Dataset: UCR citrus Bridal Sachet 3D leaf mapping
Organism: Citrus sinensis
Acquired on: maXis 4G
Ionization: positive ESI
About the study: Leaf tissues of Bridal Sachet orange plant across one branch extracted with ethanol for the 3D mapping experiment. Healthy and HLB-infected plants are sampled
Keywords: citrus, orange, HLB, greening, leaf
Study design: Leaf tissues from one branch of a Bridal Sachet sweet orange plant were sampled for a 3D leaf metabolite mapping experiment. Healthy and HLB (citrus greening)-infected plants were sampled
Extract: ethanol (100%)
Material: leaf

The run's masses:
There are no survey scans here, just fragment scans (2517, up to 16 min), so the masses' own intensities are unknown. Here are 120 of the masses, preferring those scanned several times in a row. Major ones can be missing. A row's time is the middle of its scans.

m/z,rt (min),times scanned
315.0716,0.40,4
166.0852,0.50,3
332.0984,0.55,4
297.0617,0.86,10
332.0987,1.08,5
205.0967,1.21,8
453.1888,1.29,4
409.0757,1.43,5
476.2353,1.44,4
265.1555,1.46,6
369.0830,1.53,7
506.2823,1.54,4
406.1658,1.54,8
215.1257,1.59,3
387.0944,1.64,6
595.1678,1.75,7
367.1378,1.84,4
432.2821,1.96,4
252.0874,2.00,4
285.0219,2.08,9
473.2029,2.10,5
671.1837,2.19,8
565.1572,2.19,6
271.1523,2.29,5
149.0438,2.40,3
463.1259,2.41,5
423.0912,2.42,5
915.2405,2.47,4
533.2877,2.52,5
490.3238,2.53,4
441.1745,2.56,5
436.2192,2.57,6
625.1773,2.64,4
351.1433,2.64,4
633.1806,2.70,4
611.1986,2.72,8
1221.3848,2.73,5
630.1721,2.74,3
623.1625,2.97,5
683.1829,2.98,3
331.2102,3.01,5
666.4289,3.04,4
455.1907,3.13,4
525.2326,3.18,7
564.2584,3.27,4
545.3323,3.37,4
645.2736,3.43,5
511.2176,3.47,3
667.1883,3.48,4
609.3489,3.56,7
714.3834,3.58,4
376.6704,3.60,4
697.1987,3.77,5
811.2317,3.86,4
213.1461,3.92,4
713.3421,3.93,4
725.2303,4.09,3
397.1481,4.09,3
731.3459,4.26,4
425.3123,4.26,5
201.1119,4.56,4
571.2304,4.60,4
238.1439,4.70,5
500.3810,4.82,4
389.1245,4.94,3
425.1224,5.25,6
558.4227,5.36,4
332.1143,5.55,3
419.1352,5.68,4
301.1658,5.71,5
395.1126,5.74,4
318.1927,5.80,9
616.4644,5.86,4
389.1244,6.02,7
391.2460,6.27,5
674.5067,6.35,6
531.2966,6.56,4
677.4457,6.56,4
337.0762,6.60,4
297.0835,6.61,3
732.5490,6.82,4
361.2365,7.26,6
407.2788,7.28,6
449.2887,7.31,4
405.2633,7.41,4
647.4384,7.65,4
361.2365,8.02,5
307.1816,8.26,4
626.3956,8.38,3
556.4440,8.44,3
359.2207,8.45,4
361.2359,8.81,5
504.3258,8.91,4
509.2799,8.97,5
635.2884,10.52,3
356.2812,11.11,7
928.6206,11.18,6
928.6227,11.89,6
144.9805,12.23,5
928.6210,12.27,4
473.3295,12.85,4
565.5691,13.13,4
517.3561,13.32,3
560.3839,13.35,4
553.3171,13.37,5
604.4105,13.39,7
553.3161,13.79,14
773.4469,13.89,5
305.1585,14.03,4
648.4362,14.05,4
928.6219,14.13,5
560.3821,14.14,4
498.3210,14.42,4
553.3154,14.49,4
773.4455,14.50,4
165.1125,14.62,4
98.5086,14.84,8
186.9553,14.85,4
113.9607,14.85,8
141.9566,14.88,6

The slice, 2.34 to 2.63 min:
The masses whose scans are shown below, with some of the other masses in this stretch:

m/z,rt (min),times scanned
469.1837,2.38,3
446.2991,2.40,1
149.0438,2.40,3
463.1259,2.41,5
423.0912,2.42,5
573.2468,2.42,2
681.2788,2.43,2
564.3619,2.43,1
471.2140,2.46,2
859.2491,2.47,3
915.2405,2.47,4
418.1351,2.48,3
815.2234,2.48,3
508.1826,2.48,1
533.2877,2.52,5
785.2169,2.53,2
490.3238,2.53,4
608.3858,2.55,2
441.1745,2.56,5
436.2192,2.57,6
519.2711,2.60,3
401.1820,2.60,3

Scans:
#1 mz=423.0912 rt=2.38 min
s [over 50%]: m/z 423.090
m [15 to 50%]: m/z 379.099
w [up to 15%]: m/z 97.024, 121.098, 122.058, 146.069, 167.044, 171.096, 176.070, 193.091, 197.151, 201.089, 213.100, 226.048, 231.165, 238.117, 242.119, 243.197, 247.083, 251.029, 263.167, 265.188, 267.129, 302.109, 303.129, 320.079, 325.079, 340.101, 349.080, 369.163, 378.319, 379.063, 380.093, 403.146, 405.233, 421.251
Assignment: Best ion formula, uncertain: C17H20NaO11+. This scan alone may not settle the call.

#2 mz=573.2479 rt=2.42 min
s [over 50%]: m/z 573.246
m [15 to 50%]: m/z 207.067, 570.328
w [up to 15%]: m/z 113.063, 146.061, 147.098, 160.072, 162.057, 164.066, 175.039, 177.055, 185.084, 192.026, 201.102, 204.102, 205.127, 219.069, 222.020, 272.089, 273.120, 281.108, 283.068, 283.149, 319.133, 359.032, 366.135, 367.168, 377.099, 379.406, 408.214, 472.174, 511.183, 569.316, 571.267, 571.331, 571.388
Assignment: Best ion formula, uncertain: C29H37N2O10+. This scan alone may not settle the call.

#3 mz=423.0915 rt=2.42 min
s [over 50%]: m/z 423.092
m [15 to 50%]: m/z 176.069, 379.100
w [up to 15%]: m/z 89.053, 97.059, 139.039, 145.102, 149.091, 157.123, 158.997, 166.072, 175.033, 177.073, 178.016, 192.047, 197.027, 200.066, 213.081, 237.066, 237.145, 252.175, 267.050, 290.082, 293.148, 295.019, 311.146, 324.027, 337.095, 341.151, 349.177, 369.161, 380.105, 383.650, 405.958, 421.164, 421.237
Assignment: Best ion formula, uncertain: C17H20NaO11+. This scan alone may not settle the call.

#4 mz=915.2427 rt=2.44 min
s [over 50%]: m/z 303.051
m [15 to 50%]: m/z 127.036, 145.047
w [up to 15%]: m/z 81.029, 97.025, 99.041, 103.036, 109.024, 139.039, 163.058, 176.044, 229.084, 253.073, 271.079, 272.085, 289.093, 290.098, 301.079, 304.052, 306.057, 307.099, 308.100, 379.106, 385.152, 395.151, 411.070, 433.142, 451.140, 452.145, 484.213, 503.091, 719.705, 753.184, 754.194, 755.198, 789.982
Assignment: Ion C39H47O25+, likely [M+H]+ of C39H46O25; structure open.
Annotated peaks:
  753.184 C33H37O20+
  433.142 C29H21O4+
  307.099 C12H19O9+
  303.051 C15H11O7+
  289.093 C12H17O8+
  271.079 C12H15O7+

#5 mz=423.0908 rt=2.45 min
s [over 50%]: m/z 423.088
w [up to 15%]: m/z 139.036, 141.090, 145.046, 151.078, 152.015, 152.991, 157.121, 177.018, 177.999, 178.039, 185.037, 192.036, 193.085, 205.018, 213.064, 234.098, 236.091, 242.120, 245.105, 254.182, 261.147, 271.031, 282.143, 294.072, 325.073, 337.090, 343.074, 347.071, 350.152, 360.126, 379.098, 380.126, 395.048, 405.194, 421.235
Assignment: Best ion formula, uncertain: C17H20NaO11+. This scan alone may not settle the call.

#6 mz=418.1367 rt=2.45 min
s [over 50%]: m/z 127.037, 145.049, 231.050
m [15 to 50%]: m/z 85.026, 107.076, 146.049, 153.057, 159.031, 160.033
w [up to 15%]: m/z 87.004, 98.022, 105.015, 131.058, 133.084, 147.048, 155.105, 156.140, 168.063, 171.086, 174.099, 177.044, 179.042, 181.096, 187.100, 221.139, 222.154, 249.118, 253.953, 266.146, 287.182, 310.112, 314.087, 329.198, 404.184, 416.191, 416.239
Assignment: Best ion formula, uncertain: C17H24NO11+. This scan alone may not settle the call.
Annotated peaks:
  314.087 C13H16NO8+
  310.112 C11H20NO9+
  231.050 C9H11O7+
  155.105 C9H15O2+
  145.049 C6H9O4+
  127.037 C6H7O3+

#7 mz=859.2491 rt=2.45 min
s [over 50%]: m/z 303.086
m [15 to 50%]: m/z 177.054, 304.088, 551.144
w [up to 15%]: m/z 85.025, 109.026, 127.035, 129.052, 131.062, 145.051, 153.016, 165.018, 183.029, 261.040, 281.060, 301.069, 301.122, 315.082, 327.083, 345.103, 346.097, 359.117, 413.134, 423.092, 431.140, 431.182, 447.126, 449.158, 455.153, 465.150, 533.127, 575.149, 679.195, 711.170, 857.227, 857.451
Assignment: Ion C37H47O23+, likely [M+H]+ of C37H46O23; structure open.
Possible structures for C37H46O23 [M+H]+ (probability):
  COc1ccc(C2CC(=O)c3c(O)cc(OC4OC(COC5OC(C)C(O)C(O)C5O)C(O)C(O)C4OC4OC(COC(=O)CC(=O)O)C(O)C(O)C4O)cc3O2)cc1O (in silico), p=0.11
  none of these, p=0.89
Annotated peaks:
  711.170 C31H35O19+
  575.149 C20H31O19+
  551.144 C18H31O19+
  533.127 C25H25O13+
  455.153 C21H27O11+
  449.158 C26H25O7+
  447.126 C22H23O10+
  423.092 C19H19O11+
  359.117 C12H23O12+
  345.103 C11H21O12+
  327.083 C18H15O6+
  303.086 C16H15O6+
  301.122 C21H17O2+
  301.069 C16H13O6+
  261.040 C13H9O6+
  183.029 C8H7O5+
  177.054 C10H9O3+
  165.018 C8H5O4+
  153.016 C7H5O4+

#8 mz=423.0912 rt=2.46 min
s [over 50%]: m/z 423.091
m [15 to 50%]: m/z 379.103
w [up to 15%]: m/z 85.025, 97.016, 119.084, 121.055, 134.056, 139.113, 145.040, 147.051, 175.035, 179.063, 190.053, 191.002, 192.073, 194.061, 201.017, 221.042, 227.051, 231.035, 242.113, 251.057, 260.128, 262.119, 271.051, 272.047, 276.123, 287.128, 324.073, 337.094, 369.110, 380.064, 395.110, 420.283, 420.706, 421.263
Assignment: Best ion formula, uncertain: C17H20NaO11+. This scan alone may not settle the call.

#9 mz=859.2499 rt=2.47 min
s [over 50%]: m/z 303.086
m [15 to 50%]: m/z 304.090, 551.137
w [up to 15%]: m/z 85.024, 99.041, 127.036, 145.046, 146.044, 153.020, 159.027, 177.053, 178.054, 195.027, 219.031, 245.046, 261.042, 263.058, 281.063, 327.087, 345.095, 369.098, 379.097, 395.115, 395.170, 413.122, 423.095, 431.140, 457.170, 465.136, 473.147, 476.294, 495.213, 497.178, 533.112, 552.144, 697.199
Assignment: Ion C37H47O23+, likely [M+H]+ of C37H46O23; structure open. Class: Flavonoids.
Annotated peaks:
  551.137 C25H27O14+
  533.112 C21H25O16+
  457.170 C21H29O11+
  413.122 C22H21O8+
  345.095 C18H17O7+
  303.086 C16H15O6+
  281.063 C13H13O7+
  263.058 C6H15O11+
  245.046 C13H9O5+
  195.027 C9H7O5+
  177.053 C10H9O3+

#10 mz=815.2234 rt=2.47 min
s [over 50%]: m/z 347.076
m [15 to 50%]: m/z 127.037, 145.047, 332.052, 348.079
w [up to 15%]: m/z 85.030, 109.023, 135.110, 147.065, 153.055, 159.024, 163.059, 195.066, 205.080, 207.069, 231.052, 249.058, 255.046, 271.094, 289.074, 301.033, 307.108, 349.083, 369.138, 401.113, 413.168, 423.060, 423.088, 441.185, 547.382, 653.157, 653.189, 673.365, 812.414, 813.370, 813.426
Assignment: Ion C35H43O22+, likely [M+H]+ of C35H42O22; structure open.
Annotated peaks:
  401.113 C28H17O3+
  347.076 C17H15O8+
  307.108 C23H15O+
  289.074 C8H17O11+
  249.058 C9H13O8+
  153.055 C8H9O3+

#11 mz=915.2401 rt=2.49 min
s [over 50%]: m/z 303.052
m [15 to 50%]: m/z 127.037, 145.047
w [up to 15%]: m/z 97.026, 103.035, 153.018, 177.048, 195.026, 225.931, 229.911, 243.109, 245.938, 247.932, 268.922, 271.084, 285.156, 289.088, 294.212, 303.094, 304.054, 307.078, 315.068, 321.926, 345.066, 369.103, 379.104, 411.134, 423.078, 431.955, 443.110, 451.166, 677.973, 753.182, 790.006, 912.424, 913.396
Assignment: Ion C39H47O25+, likely [M+H-2H2O]+ of C39H50O27; structure open. Class: Flavonoids.
Annotated peaks:
  753.182 C33H37O20+
  443.110 C26H19O7+
  369.103 C13H21O12+
  315.068 C13H15O9+
  307.078 C15H15O7+
  303.052 C8H15O12+
  289.088 C12H17O8+
  285.156 C11H25O8+
  195.026 C9H7O5+
  153.018 C7H5O4+

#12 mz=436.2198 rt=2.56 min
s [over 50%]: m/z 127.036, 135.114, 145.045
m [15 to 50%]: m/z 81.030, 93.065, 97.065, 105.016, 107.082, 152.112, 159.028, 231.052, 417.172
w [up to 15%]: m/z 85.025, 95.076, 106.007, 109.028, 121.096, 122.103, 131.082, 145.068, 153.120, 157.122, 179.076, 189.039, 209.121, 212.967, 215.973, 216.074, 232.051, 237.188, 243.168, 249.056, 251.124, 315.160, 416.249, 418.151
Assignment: Best ion formula, uncertain: C19H34NO10+. Some main peaks are unassigned, so the spectrum may be mixed.

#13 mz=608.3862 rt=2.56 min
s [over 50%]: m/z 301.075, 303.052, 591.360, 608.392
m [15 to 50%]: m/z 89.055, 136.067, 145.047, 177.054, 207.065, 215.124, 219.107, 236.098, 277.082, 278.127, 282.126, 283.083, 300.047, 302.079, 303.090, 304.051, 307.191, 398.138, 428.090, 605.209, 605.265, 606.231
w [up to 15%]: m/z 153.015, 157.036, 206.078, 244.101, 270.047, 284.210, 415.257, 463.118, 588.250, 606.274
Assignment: Ranked ion formulas (unconfirmed): C32H54N3O8+ 0.14. Mass differences fit NH3 to 591.360.

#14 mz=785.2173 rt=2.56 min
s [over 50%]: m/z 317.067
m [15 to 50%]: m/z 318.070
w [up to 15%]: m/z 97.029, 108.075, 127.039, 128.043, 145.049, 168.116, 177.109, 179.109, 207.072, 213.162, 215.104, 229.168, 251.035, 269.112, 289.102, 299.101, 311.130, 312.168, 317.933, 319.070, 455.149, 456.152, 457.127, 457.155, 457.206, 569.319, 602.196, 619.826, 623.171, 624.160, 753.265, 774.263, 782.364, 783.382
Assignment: Ion C34H41O21+, likely [M+H]+ of C34H40O21; structure open. This scan alone may not settle the call.
Annotated peaks:
  457.206 C22H33O10+
  457.155 C17H29O14+
  455.149 C21H27O11+
  317.067 C16H13O7+
  311.130 C12H23O9+
  289.102 C23H13+
  215.104 C14H15O2+
  213.162 C16H21+
  145.049 C6H9O4+
  127.039 C6H7O3+

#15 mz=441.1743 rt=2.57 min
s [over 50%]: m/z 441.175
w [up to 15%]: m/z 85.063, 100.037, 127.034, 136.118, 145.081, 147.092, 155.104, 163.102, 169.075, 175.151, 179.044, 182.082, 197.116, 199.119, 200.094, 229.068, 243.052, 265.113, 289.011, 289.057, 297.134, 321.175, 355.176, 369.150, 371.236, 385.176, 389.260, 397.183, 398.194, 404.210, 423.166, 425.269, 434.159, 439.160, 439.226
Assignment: Best ion formula, uncertain: C19H30NaO10+. This scan alone may not settle the call.

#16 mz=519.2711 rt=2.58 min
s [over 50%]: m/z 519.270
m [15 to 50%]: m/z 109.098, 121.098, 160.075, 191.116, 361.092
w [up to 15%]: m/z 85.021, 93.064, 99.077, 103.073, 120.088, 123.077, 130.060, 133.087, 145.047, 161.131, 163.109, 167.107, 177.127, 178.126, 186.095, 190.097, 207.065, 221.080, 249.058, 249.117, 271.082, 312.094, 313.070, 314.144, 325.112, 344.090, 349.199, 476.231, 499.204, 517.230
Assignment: Ion C27H39N2O8+, likely [M+H]+ of C27H38N2O8; structure open. This scan alone may not settle the call.
Annotated peaks:
  361.092 C18H17O8+
  249.058 C9H13O8+
  221.080 C12H13O4+
  207.065 C11H11O4+
  191.116 C11H15N2O+
  177.127 C12H17O+
  167.107 C10H15O2+
  161.131 C12H17+
  160.075 C10H10NO+
  123.077 C3H11N2O3+
  121.098 C4H13N2O2+
  93.064 C2H9N2O2+

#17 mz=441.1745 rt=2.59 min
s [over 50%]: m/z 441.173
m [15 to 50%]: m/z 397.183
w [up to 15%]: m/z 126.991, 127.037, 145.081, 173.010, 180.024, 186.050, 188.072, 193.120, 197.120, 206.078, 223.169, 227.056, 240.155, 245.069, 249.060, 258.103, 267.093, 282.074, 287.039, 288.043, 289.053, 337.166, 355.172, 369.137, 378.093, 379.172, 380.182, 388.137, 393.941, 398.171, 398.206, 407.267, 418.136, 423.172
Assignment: Best ion formula, uncertain: C19H30NaO10+. This scan alone may not settle the call.
Annotated peaks:
  441.173 C19H30NaO10+ (precursor)
  397.183 C18H30NaO8+
  379.172 C18H28NaO7+
  355.172 C16H28NaO7+
  337.166 C18H25O6+
  249.060 C9H13O8+
  227.056 C10H11O6+
  223.169 C14H23O2+
  127.037 C4H8NaO3+

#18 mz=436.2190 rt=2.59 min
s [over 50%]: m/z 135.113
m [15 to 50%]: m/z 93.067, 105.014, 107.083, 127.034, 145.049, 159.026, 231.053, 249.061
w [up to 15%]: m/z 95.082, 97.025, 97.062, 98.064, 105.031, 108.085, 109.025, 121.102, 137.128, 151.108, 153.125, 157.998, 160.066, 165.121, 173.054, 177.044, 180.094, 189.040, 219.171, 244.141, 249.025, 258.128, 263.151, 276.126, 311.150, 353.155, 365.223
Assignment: Composition C19H34NO10+; not identified further. This scan alone may not settle the call. Some main peaks are unassigned, so the spectrum may be mixed.

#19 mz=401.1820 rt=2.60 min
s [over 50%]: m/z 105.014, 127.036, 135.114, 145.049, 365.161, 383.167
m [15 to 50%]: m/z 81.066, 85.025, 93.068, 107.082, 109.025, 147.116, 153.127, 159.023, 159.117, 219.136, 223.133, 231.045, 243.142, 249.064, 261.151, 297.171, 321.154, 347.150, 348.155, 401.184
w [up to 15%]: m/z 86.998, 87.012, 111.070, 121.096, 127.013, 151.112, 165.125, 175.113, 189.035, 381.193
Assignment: Composition C19H29O9+; not identified further. This scan alone may not settle the call.

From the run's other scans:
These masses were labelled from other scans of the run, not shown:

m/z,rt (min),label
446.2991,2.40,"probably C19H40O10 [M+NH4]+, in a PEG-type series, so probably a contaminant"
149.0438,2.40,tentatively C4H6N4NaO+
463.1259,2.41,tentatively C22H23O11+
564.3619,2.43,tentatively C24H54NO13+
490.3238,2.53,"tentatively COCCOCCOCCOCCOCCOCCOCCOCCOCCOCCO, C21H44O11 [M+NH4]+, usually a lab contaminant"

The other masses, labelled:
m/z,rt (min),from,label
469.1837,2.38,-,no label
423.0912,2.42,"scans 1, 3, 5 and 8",tentatively C17H20NaO11+
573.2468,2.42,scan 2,tentatively C29H37N2O10+
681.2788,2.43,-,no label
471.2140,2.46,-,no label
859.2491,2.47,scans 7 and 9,probably C37H46O23 [M+H]+
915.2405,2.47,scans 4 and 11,probably C39H46O25 [M+H]+
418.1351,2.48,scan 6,tentatively C17H24NO11+
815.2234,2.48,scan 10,probably C35H42O22 [M+H]+
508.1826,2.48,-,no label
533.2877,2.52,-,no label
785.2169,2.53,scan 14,probably C34H40O21 [M+H]+
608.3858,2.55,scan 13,no label
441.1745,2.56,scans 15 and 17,tentatively C19H30NaO10+
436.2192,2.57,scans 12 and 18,tentatively C19H34NO10+ (the spectrum may be mixed)
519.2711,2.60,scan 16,probably C27H38N2O8 [M+H]+
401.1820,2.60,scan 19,probably C19H29O9+